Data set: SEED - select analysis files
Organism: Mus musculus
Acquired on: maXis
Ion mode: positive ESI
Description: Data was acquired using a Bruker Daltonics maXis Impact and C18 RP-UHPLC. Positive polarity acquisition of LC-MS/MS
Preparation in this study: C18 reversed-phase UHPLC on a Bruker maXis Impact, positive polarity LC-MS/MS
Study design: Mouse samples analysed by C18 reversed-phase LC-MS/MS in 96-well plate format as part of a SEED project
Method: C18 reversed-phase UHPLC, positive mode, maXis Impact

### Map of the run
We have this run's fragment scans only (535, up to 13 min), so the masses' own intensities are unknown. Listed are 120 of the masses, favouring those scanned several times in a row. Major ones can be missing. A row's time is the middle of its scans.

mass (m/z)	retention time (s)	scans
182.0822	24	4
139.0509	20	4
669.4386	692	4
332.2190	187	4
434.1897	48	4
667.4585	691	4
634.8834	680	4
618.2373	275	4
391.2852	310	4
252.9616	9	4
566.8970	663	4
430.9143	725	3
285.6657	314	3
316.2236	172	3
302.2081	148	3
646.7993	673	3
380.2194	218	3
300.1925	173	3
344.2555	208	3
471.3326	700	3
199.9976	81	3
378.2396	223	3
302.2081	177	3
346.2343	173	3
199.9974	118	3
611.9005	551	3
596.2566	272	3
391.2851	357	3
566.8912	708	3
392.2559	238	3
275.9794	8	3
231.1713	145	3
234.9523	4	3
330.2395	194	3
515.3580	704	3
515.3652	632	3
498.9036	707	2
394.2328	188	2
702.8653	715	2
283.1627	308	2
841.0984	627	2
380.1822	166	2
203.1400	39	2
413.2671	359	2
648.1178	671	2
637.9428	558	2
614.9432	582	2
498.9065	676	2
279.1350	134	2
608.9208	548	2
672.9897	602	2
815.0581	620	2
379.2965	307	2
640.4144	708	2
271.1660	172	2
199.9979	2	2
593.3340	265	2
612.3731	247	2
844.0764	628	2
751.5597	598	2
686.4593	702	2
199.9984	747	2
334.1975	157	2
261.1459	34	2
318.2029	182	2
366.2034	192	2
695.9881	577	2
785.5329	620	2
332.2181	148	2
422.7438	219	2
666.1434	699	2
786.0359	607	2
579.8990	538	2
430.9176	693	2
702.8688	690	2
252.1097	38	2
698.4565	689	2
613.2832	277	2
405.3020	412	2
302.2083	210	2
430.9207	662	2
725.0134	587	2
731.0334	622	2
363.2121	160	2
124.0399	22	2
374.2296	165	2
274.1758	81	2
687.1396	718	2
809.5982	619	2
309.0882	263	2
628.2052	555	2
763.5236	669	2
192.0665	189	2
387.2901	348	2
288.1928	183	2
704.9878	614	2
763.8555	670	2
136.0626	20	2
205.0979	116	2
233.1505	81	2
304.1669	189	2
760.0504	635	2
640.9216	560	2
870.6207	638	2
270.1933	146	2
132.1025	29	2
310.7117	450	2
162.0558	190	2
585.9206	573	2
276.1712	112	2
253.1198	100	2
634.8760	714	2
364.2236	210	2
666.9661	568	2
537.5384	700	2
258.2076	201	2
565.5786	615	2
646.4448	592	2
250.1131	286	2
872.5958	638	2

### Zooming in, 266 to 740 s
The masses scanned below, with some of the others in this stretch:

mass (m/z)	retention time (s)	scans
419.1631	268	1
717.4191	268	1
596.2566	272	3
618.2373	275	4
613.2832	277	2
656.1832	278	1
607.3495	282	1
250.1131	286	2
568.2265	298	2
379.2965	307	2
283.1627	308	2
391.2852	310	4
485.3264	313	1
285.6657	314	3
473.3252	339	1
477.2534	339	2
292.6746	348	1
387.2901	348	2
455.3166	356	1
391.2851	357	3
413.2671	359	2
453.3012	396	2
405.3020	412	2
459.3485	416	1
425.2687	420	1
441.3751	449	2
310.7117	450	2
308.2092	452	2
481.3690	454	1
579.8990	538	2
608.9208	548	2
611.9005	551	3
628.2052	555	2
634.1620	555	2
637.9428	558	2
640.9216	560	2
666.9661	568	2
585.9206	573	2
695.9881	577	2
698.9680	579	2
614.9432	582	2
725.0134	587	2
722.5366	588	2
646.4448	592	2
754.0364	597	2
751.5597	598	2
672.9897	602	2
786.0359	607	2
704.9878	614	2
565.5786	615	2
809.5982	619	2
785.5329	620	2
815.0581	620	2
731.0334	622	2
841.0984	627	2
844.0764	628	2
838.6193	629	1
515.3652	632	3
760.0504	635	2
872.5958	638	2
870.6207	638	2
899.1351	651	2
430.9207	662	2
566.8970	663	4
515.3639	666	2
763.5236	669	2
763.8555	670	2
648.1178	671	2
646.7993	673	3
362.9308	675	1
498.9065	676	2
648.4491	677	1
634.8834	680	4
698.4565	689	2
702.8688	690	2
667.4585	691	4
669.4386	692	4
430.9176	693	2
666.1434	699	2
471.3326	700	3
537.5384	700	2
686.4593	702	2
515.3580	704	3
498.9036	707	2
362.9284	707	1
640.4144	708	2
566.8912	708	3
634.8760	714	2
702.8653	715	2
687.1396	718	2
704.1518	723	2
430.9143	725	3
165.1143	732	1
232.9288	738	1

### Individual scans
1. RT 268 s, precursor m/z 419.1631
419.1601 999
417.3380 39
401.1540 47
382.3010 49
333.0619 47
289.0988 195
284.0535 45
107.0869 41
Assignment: Precursor loses H2O to 401.1540. Small ions: 107.0869 C8H11+. Ranked ion formulas (unconfirmed): C24H23N2O5+ 0.33.

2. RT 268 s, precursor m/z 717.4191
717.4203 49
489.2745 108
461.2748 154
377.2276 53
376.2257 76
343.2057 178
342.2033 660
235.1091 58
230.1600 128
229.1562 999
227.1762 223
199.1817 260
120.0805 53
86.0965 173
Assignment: Ion C36H57N6O9+, likely [M+H]+ of C36H56N6O9; structure open.
Annotated peaks:
  86.0965 C5H12N+
  120.0805 C8H10N+
  199.1817 C11H23N2O+
  227.1762 C12H23N2O2+
  229.1562 C11H21N2O3+
  235.1091 C12H15N2O3+
  342.2033 C16H28N3O5+
  489.2745 C25H37N4O6+
  717.4203 C36H57N6O9+ precursor

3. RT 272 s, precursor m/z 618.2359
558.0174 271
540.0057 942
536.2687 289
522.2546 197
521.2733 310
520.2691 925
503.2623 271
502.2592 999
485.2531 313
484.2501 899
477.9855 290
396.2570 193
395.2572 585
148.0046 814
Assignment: Ion C26H45NNaO10S2+, likely [M+Na]+ of C26H45NO10S2; structure open.
Annotated peaks:
  536.2687 C26H43NNaO7S+ (loss of H2O3S)
Structure candidates for C26H45NO10S2 [M+Na]+, most likely first:
  3-Sulfocholyltaurine, CC(CCC(=O)NCCS(=O)(=O)O)C1CCC2C3C(O)CC4CC(OS(=O)(=O)O)CCC4(C)C3CC(O)C12C: 0.08
  CC(CCC(=O)NCCS(=O)(=O)O)C1CCC2C3C(OS(=O)(=O)O)CC4CC(O)CCC4(C)C3CC(O)C12C: 0.03
  not listed: 0.89

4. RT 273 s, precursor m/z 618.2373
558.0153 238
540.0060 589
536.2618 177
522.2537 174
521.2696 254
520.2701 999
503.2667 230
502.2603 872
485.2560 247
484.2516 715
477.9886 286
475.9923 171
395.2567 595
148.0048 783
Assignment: Ion C26H45NNaO10S2+, likely [M+Na]+ of C26H45NO10S2; structure open.
Annotated peaks:
  520.2701 C26H43NNaO6S+ (loss of H2O4S)
Structure candidates for C26H45NO10S2 [M+Na]+, most likely first:
  3-Sulfocholyltaurine, CC(CCC(=O)NCCS(=O)(=O)O)C1CCC2C3C(O)CC4CC(OS(=O)(=O)O)CCC4(C)C3CC(O)C12C: 0.08
  CC(CCC(=O)NCCS(=O)(=O)O)C1CCC2C3C(OS(=O)(=O)O)CC4CC(O)CCC4(C)C3CC(O)C12C: 0.03
  not listed: 0.89

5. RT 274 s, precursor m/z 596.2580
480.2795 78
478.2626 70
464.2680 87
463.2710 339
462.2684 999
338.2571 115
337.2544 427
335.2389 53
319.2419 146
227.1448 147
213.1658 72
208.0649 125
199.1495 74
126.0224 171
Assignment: Elutes with scan 3, and the two masses fit one molecule, C26H45NO10S2, as [M+Na]+ there and [M+H]+ here. Tentatively 3-Sulfocholyltaurine, CC(CCC(=O)NCCS(=O)(=O)O)C1CCC2C3C(O)CC4CC(OS(=O)(=O)O)CCC4(C)C3CC(O)C12C or a related isomer (C26H45NO10S2, [M+H]+).
Annotated peaks:
  126.0224 C2H8NO3S+
  199.1495 C15H19+
  208.0649 C7H14NO4S+
  213.1658 C16H21+
  227.1448 C16H19O+
  319.2419 C24H31+
  337.2544 C24H33O+
  462.2684 C22H40NO9+ (loss of C4H6OS2)
Structure candidates for C26H45NO10S2 [M+H]+, most likely first:
  3-Sulfocholyltaurine, CC(CCC(=O)NCCS(=O)(=O)O)C1CCC2C3C(O)CC4CC(OS(=O)(=O)O)CCC4(C)C3CC(O)C12C: 0.40
  CC(CCC(=O)NCCS(=O)(=O)O)C1CCC2C3C(OS(=O)(=O)O)CC4CC(O)CCC4(C)C3CC(O)C12C: 0.13
  CC(CCC(=O)NCCS(=O)(=O)O)C1CCC2C3C(OS(=O)(=O)O)C(O)C4CC(O)CCC4(C)C3CCC12C: 0.06
  not listed: 0.41

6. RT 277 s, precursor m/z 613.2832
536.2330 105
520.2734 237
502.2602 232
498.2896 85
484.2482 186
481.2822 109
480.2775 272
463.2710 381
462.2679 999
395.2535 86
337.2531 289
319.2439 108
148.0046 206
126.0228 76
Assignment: Elutes with scan 5, and together they fit one molecule, C26H45NO10S2, as [M+H]+ there and [M+NH4]+ here. That would make the ion C26H49N2O10S2+.
Annotated peaks:
  126.0228 C2H8NO3S+
  536.2330 C24H42NO8S2+ (loss of C2H7NO2)
Structure candidates for C26H45NO10S2 [M+NH4]+, most likely first:
  3-Sulfocholyltaurine, CC(CCC(=O)NCCS(=O)(=O)O)C1CCC2C3C(O)CC4CC(OS(=O)(=O)O)CCC4(C)C3CC(O)C12C: 0.42
  CC(CCC(=O)NCCS(=O)(=O)O)C1CCC2C3C(OS(=O)(=O)O)CC4CC(O)CCC4(C)C3CC(O)C12C: 0.06
  not listed: 0.52

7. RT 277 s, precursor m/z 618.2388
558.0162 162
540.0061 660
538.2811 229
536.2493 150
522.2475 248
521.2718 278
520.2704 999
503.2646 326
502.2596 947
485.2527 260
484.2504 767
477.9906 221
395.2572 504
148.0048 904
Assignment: Elutes with scan 5, and together they fit one molecule, C26H45NO10S2, as [M+H]+ there and [M+Na]+ here. So this ion is probably C26H45NNaO10S2+.
Annotated peaks:
  520.2704 C26H43NNaO6S+ (loss of H2O4S)
  538.2811 C26H45NNaO7S+ (loss of SO3)
Structure candidates for C26H45NO10S2 [M+Na]+, most likely first:
  3-Sulfocholyltaurine, CC(CCC(=O)NCCS(=O)(=O)O)C1CCC2C3C(O)CC4CC(OS(=O)(=O)O)CCC4(C)C3CC(O)C12C: 0.08
  CC(CCC(=O)NCCS(=O)(=O)O)C1CCC2C3C(OS(=O)(=O)O)CC4CC(O)CCC4(C)C3CC(O)C12C: 0.03
  not listed: 0.89

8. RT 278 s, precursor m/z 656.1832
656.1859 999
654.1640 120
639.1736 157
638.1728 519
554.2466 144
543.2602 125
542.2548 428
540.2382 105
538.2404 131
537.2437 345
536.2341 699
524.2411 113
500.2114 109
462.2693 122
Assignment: Precursor loses H2O to 638.1728.

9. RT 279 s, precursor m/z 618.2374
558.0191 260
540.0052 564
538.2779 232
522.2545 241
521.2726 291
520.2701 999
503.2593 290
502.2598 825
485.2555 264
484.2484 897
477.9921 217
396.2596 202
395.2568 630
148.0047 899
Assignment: Elutes with scan 5, and together they fit one molecule, C26H45NO10S2, as [M+H]+ there and [M+Na]+ here. So this ion is probably C26H45NNaO10S2+.
Annotated peaks:
  520.2701 C26H43NNaO6S+ (loss of H2O4S)
Structure candidates for C26H45NO10S2 [M+Na]+, most likely first:
  3-Sulfocholyltaurine, CC(CCC(=O)NCCS(=O)(=O)O)C1CCC2C3C(O)CC4CC(OS(=O)(=O)O)CCC4(C)C3CC(O)C12C: 0.08
  CC(CCC(=O)NCCS(=O)(=O)O)C1CCC2C3C(OS(=O)(=O)O)CC4CC(O)CCC4(C)C3CC(O)C12C: 0.03
  not listed: 0.89

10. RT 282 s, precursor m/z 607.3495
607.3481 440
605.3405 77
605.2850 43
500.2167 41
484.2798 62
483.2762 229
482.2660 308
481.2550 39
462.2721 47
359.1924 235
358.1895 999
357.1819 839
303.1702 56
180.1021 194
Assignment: Ion formula probably C34H47N4O6+.
Annotated peaks:
  180.1021 C10H14NO2+
  303.1702 C17H23N2O3+
  357.1819 C20H25N2O4+
  482.2660 C27H36N3O5+ (loss of C7H11NO)
  483.2762 C29H39O6+ (loss of C5H8N4)
  607.3481 C34H47N4O6+ precursor
Structure candidates for C34H46N4O6 [M+H]+, most likely first:
  CCC1=C(C)C(Cc2[nH]c(C=C3N=C(CC4NC(=O)C(C)C4CC)C(C)=C3CCC(=O)O)c(CCC(=O)OC)c2C)NC1=O (in silico): 0.14
  CCC1=C(C)C(Cc2[nH]c(C=C3N=C(CC4NC(=O)C(C)C4CC)C(C)=C3CCC(=O)OC)c(CCC(=O)O)c2C)NC1=O (in silico): 0.03
  not listed: 0.83

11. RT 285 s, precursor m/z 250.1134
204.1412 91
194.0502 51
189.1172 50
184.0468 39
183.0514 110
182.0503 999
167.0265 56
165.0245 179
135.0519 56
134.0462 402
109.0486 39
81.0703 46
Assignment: Ion C11H16N5S+, likely [M+H]+ of C11H15N5S; structure open.
Annotated peaks:
  81.0703 C6H9+ (loss of C5H7N5S)
  134.0462 C5H4N5+ (loss of C6H12S)
  165.0245 C6H5N4S+ (loss of C5H11N)
  182.0503 C6H8N5S+ (loss of C5H8)
  194.0502 C7H8N5S+ (loss of C4H8)
Structure candidates for C11H15N5S [M+H]+, most likely first:
  N-(3-methylbut-2-enyl)-2-methylsulfanyl-7H-purin-6-amine, CSc1nc(NCC=C(C)C)c2[nH]cnc2n1: 0.34
  not listed: 0.66

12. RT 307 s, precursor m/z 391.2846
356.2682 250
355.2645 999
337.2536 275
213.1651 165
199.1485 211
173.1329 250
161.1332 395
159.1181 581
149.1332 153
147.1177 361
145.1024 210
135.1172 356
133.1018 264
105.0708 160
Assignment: Ion C24H39O4+, likely [M+H]+ of C24H38O4; structure open.
Annotated peaks:
  105.0708 C8H9+
  133.1018 C10H13+
  135.1172 C10H15+
  145.1024 C11H13+
  147.1177 C11H15+
  149.1332 C11H17+
  159.1181 C12H15+
  161.1332 C12H17+
  173.1329 C13H17+
  199.1485 C15H19+ (loss of C9H20O4)
  213.1651 C16H21+ (loss of C8H18O4)
  337.2536 C24H33O+ (loss of 3 H2O)
  355.2645 C24H35O2+ (loss of 2 H2O)
Structure candidates, most likely first:
  CC(CCC(=O)O)C1CCC2C3CC(=O)C4CC(O)CCC4(C)C3CCC12C as [M+H]+: 0.16
  3beta,7beta-Dihydroxychol-5-en-24-oic Acid, CC(CCC(=O)O)C1CCC2C3C(O)C=C4CC(O)CCC4(C)C3CCC12C as [M+H]+: 0.06
  Muricholic acid, CC(CCC(=O)O)C1CCC2C3C(O)C(O)C4CC(O)CCC4(C)C3CCC12C as [M+H-H2O]+: 0.04
  12alpha-hydroxy-3-oxo-5beta-cholan-24-oate, CC(CCC(=O)O)C1CCC2C3CCC4CC(=O)CCC4(C)C3CC(O)C12C as [M+H]+: 0.04
  not listed: 0.70

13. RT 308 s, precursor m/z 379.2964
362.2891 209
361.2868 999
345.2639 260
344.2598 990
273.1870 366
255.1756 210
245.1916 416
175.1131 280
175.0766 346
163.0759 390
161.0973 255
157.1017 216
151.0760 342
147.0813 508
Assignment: Ion C22H39N2O3+, likely [M+H]+ of C22H38N2O3; structure open.
Annotated peaks:
  147.0813 C10H11O+
  151.0760 C9H11O2+
  157.1017 C12H13+
  161.0973 C11H13O+
  163.0759 C10H11O2+
  175.0766 C11H11O2+
  175.1131 C12H15O+
  245.1916 C17H25O+ (loss of C5H14N2O2)
  344.2598 C22H34NO2+ (loss of H2O + NH3)
  361.2868 C22H37N2O2+ (loss of H2O)

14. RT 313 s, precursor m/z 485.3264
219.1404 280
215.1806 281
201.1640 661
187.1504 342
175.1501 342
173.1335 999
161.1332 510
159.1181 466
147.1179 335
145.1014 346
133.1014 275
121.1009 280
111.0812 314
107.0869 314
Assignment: Ion C30H45O5+, likely [M+H]+ of C30H44O5; structure open.
Annotated peaks:
  107.0869 C8H11+
  111.0812 C7H11O+
  121.1009 C9H13+
  133.1014 C10H13+
  145.1014 C11H13+
  147.1179 C11H15+
  159.1181 C12H15+
  161.1332 C12H17+
  173.1335 C13H17+
  175.1501 C13H19+
  187.1504 C14H19+
  201.1640 C15H21+
  215.1806 C16H23+
  219.1404 C14H19O2+

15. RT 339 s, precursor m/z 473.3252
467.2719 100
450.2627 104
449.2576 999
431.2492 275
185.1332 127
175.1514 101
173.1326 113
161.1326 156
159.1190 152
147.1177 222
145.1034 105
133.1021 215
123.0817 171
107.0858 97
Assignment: Ion formula C29H45O5+; adduct and structure open. This scan alone may not settle the call. Much of the strong signal is not assigned to this ion.

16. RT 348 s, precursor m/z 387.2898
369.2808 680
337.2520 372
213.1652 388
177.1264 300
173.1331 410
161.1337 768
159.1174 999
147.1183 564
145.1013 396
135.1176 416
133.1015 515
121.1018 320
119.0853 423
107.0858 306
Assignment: Likely COC(=O)CCC(C)C1CCC2C3C(O)C(O)C4CC(O)CCC4(C)C3CCC12C or a close isomer (C25H42O5, [M+H-2H2O]+). Class: Steroids and steroid derivatives.
Annotated peaks:
  107.0858 C8H11+
  119.0853 C9H11+
  121.1018 C9H13+
  133.1015 C10H13+
  135.1176 C10H15+
  145.1013 C11H13+
  147.1183 C11H15+
  159.1174 C12H15+
  161.1337 C12H17+
  173.1331 C13H17+
  213.1652 C16H21+ (loss of C9H18O3)
  337.2520 C24H33O+
  369.2808 C25H37O2+ (loss of H2O)
Structure candidates, most likely first:
  COC(=O)CCC(C)C1CCC2C3C(O)C(O)C4CC(O)CCC4(C)C3CCC12C as [M+H-2H2O]+: 0.23
  COC(=O)CCC(C)C1CCC2C3C(O)CC4(O)CC(O)CCC4(C)C3CCC12C as [M+H-2H2O]+: 0.08
  COC(=O)CCC(C)C1CCC2C3CC(=O)C4CC(O)CCC4(C)C3CCC12C as [M+H-H2O]+: 0.04
  not listed: 0.65

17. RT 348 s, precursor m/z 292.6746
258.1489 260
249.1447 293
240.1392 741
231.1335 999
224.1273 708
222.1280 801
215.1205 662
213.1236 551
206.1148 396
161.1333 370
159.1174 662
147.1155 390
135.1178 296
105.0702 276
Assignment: Unassigned.

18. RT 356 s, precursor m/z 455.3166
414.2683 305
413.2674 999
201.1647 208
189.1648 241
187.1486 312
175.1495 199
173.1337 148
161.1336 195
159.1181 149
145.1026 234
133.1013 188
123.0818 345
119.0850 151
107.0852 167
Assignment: Ion formula probably C29H43O4+.
Annotated peaks:
  107.0852 C8H11+
  119.0850 C9H11+
  123.0818 C8H11O+
  133.1013 C10H13+
  145.1026 C11H13+
  159.1181 C12H15+
  161.1336 C12H17+
  173.1337 C13H17+
  175.1495 C13H19+
  187.1486 C14H19+
  189.1648 C14H21+
  201.1647 C15H21+
  413.2674 C26H37O4+ (loss of C3H6)

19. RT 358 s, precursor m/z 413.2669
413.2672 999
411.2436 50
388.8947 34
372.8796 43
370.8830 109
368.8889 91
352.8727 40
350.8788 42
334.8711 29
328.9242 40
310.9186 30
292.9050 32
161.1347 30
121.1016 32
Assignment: Ion formula C24H38NaO4+; adduct and structure open. This scan alone may not settle the call.

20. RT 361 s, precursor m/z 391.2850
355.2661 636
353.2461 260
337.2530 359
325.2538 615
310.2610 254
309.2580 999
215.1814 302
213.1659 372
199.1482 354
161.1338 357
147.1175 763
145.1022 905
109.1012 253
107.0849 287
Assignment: [M+H]+ of C24H38O4. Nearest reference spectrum 12-Ketolithocholic acid, CC(CCC(=O)O)C1CCC2C3CCC4CC(O)CCC4(C)C3CC(=O)C12C; the fit is partial, so an isomer is as likely.
Annotated peaks:
  107.0849 C8H11+
  109.1012 C8H13+
  145.1022 C11H13+
  147.1175 C11H15+
  161.1338 C12H17+
  199.1482 C15H19+ (loss of C9H20O4)
  213.1659 C16H21+ (loss of C8H18O4)
  215.1814 C16H23+ (loss of C8H16O4)
  309.2580 C23H33+
  337.2530 C24H33O+ (loss of 3 H2O)
  355.2661 C24H35O2+ (loss of 2 H2O)

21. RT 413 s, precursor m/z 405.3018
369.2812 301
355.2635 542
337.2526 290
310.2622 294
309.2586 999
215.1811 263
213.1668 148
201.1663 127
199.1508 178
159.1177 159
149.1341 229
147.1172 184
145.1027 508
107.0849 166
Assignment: [M+H]+ of methyl (3alpha)-3-hydroxy-12-oxocholan-24-oate (C25H40O4); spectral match. COC(=O)CCC(C)C1CCC2C3CCC4CC(O)CCC4(C)C3CC(=O)C12C Regioisomers cannot be ruled out by MS2.
Annotated peaks:
  107.0849 C8H11+
  145.1027 C11H13+
  147.1172 C11H15+
  149.1341 C11H17+
  159.1177 C12H15+
  201.1663 C15H21+
  215.1811 C16H23+ (loss of C9H18O4)
  309.2586 C23H33+
  337.2526 C24H33O+
  355.2635 C24H35O2+
  369.2812 C25H37O2+ (loss of 2 H2O)

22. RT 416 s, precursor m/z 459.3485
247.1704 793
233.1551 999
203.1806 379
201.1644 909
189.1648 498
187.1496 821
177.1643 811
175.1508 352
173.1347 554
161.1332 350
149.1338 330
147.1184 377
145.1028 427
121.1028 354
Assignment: Ion C29H47O4+, likely [M+H]+ of C29H46O4; structure open. Class: Prenol lipids.
Annotated peaks:
  121.1028 C9H13+
  145.1028 C11H13+
  147.1184 C11H15+
  149.1338 C11H17+
  161.1332 C12H17+
  173.1347 C13H17+
  177.1643 C13H21+
  187.1496 C14H19+
  189.1648 C14H21+
  201.1644 C15H21+
  203.1806 C15H23+
  233.1551 C15H21O2+
  247.1704 C16H23O2+

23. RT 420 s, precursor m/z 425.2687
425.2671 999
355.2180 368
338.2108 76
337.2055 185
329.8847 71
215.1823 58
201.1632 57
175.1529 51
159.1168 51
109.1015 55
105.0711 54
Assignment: Ion formula C25H38NaO4+; adduct and structure open. This ion alone may not settle the call.

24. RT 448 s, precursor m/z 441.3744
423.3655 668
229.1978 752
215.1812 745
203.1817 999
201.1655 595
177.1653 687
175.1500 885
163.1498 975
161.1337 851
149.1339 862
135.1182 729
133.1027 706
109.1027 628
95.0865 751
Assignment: Neutral formula C30H48O2 ([M+H]+); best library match Soyaspongenol C, SMILES CC1(C)C=CC2(C)CCC3(C)C(=CCC4C5(C)CCC(O)C(C)(CO)C5CCC43C)C2C1.
Annotated peaks:
  95.0865 C7H11+
  109.1027 C8H13+
  133.1027 C10H13+
  135.1182 C10H15+
  149.1339 C11H17+
  161.1337 C12H17+
  163.1498 C12H19+
  175.1500 C13H19+
  177.1653 C13H21+
  201.1655 C15H21+
  203.1817 C15H23+
  215.1812 C16H23+
  229.1978 C17H25+
  423.3655 C30H47O+ (loss of H2O)

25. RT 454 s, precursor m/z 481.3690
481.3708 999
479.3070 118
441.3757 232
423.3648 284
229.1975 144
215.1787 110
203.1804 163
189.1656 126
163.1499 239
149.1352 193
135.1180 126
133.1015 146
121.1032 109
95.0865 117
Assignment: Ion C30H50NaO3+, likely [M+Na]+ of C30H50O3; structure open.
Annotated peaks:
  95.0865 C7H11+
  133.1015 C10H13+
  135.1180 C10H15+
  163.1499 C12H19+
  189.1656 C14H21+
  203.1804 C15H23+
  229.1975 C17H25+
  481.3708 C30H50NaO3+ precursor

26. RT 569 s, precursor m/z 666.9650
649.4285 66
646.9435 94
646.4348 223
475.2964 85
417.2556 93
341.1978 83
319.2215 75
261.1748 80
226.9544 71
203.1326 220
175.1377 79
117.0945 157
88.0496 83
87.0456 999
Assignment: Small ions: 87.0456 C4H7O2+.

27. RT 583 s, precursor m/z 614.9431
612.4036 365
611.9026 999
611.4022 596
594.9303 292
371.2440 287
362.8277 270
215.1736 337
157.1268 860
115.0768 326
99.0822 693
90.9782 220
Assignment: Small ions: 115.0768 C6H11O2+, 99.0822 C6H11O+.

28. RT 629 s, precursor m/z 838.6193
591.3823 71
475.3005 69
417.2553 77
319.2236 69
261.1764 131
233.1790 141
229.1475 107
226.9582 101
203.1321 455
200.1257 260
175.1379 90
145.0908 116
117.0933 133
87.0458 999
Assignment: Small ions: 87.0458 C4H7O2+.

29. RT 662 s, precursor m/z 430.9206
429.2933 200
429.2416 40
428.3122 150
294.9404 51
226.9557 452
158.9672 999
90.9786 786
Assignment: Reads as salt cluster ion (C6H6O12Na7+).

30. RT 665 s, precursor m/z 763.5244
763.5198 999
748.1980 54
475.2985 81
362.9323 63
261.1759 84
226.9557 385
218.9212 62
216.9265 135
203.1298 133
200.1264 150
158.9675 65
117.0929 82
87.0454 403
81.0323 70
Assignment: Small ions: 117.0929 C6H13O2+, 87.0454 C4H7O2+.

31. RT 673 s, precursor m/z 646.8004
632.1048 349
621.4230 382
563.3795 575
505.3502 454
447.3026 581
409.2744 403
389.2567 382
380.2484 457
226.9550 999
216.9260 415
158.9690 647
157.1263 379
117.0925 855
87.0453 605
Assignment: Small ions: 117.0925 C6H13O2+, 87.0453 C4H7O2+.

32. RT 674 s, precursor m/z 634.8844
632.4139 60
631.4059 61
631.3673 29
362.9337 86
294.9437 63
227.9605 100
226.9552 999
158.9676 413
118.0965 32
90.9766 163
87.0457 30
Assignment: Reads as inorganic or metal-containing ion.

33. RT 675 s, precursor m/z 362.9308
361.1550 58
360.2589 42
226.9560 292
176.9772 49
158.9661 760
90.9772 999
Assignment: Reads as salt cluster ion (C2H9O10SNa6+).

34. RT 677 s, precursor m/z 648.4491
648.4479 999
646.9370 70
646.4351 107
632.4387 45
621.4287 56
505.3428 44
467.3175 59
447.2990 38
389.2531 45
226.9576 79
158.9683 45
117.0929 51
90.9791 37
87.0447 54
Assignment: Small ions: 117.0929 C6H13O2+, 87.0447 C4H7O2+.

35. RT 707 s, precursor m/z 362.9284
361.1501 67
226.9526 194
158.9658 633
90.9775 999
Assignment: Reads as salt cluster ion.

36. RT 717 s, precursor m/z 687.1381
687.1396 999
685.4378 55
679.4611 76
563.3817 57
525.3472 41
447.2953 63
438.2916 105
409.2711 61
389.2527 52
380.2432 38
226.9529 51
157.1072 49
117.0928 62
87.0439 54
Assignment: Small ions: 117.0928 C6H13O2+, 87.0439 C4H7O2+.

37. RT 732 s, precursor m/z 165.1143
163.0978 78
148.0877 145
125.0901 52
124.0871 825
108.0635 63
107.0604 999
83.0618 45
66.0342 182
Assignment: Ion formula C8H13N4+; adduct and structure open.
Annotated peaks:
  66.0342 C4H4N+ (loss of C4H9N3)
  83.0618 C4H7N2+ (loss of C4H6N2)
  107.0604 C6H7N2+ (loss of C2H6N2)
  124.0871 C6H10N3+ (loss of C2H3N)
  148.0877 C8H10N3+ (loss of NH3)

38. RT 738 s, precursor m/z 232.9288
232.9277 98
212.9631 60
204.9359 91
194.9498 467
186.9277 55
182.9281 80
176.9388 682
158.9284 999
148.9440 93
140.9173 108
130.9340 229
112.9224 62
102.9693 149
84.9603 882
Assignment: Reads as inorganic or metal-containing ion.

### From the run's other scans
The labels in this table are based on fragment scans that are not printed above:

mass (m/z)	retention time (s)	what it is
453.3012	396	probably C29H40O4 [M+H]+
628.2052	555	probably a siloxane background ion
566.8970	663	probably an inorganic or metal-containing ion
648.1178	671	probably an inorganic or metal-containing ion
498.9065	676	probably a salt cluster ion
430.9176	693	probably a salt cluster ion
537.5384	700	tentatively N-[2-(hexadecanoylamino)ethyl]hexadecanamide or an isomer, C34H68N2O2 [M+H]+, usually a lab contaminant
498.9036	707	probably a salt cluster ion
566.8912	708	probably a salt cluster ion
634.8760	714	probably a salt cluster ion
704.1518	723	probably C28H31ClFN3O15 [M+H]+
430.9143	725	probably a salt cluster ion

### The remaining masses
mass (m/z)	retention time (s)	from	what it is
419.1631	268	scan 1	unlabelled
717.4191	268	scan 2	probably C36H56N6O9 [M+H]+
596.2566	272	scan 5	tentatively 3-Sulfocholyltaurine or an isomer, C26H45NO10S2 [M+H]+
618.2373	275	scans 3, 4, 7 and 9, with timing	probably [M+Na]+ of the molecule that gives 596.2566 (tentatively 3-Sulfocholyltaurine or an isomer)
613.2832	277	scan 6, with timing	probably [M+NH4]+ of the molecule that gives 596.2566 (tentatively 3-Sulfocholyltaurine or an isomer)
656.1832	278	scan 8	unlabelled
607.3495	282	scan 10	tentatively C34H47N4O6+
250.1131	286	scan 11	probably C11H15N5S [M+H]+
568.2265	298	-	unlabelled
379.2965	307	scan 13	probably C22H38N2O3 [M+H]+
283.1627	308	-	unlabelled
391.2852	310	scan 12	probably C24H38O4 [M+H]+
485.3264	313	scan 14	probably C30H44O5 [M+H]+
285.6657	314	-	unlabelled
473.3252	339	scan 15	probably C29H45O5+ (the spectrum may be mixed)
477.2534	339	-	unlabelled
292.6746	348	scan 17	unlabelled
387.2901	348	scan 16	likely COC(=O)CCC(C)C1CCC2C3C(O)C(O)C4CC(O)CCC4(C)C3CCC12C or an isomer, C25H42O5 [M+H-2H2O]+
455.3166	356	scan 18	tentatively C29H43O4+
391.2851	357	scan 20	tentatively 12-Ketolithocholic acid or an isomer, C24H38O4 [M+H]+
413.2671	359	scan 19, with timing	probably [M+Na]+ of the molecule that gives 391.2851 (tentatively 12-Ketolithocholic acid or an isomer)
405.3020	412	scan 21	putatively methyl (3alpha)-3-hydroxy-12-oxocholan-24-oate, C25H40O4 [M+H]+
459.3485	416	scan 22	probably C29H46O4 [M+H]+
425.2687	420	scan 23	probably C25H38NaO4+
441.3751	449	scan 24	putatively Soyaspongenol C, C30H48O2 [M+H]+
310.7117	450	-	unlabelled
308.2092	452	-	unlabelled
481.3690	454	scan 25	probably C30H50O3 [M+Na]+
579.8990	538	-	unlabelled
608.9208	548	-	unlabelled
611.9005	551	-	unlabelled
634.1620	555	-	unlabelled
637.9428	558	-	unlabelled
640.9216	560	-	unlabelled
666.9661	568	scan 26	unlabelled
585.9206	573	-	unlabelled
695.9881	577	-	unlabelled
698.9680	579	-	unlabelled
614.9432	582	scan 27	unlabelled
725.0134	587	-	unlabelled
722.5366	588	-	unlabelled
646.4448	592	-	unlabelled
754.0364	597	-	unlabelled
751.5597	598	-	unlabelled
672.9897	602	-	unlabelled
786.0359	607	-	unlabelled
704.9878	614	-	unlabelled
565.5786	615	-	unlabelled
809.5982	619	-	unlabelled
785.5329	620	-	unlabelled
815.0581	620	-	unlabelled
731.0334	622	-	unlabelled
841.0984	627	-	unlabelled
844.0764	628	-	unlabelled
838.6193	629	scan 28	unlabelled
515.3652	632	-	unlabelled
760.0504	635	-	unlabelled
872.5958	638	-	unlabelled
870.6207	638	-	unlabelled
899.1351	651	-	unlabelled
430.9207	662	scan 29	probably a salt cluster ion
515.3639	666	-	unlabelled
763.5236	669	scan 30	unlabelled
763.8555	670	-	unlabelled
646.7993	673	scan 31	unlabelled
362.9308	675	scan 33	probably a salt cluster ion
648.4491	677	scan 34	unlabelled
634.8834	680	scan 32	probably an inorganic or metal-containing ion
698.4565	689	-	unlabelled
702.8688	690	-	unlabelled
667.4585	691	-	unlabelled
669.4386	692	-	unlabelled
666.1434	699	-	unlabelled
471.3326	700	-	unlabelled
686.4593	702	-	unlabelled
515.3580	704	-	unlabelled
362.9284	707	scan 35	probably a salt cluster ion
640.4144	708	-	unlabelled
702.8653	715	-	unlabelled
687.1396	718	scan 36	unlabelled
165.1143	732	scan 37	C8H13N4+
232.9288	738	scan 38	probably an inorganic or metal-containing ion

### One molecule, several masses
- At 272 s, 3 masses probably come from one molecule, tentatively 3-Sulfocholyltaurine or an isomer (C26H45NO10S2): 596.2566 [M+H]+, 618.2373 [M+Na]+ and 613.2832 [M+NH4]+.
- At 357 s, 2 masses probably come from one molecule, tentatively 12-Ketolithocholic acid or an isomer (C24H38O4): 391.2851 [M+H]+ and 413.2671 [M+Na]+.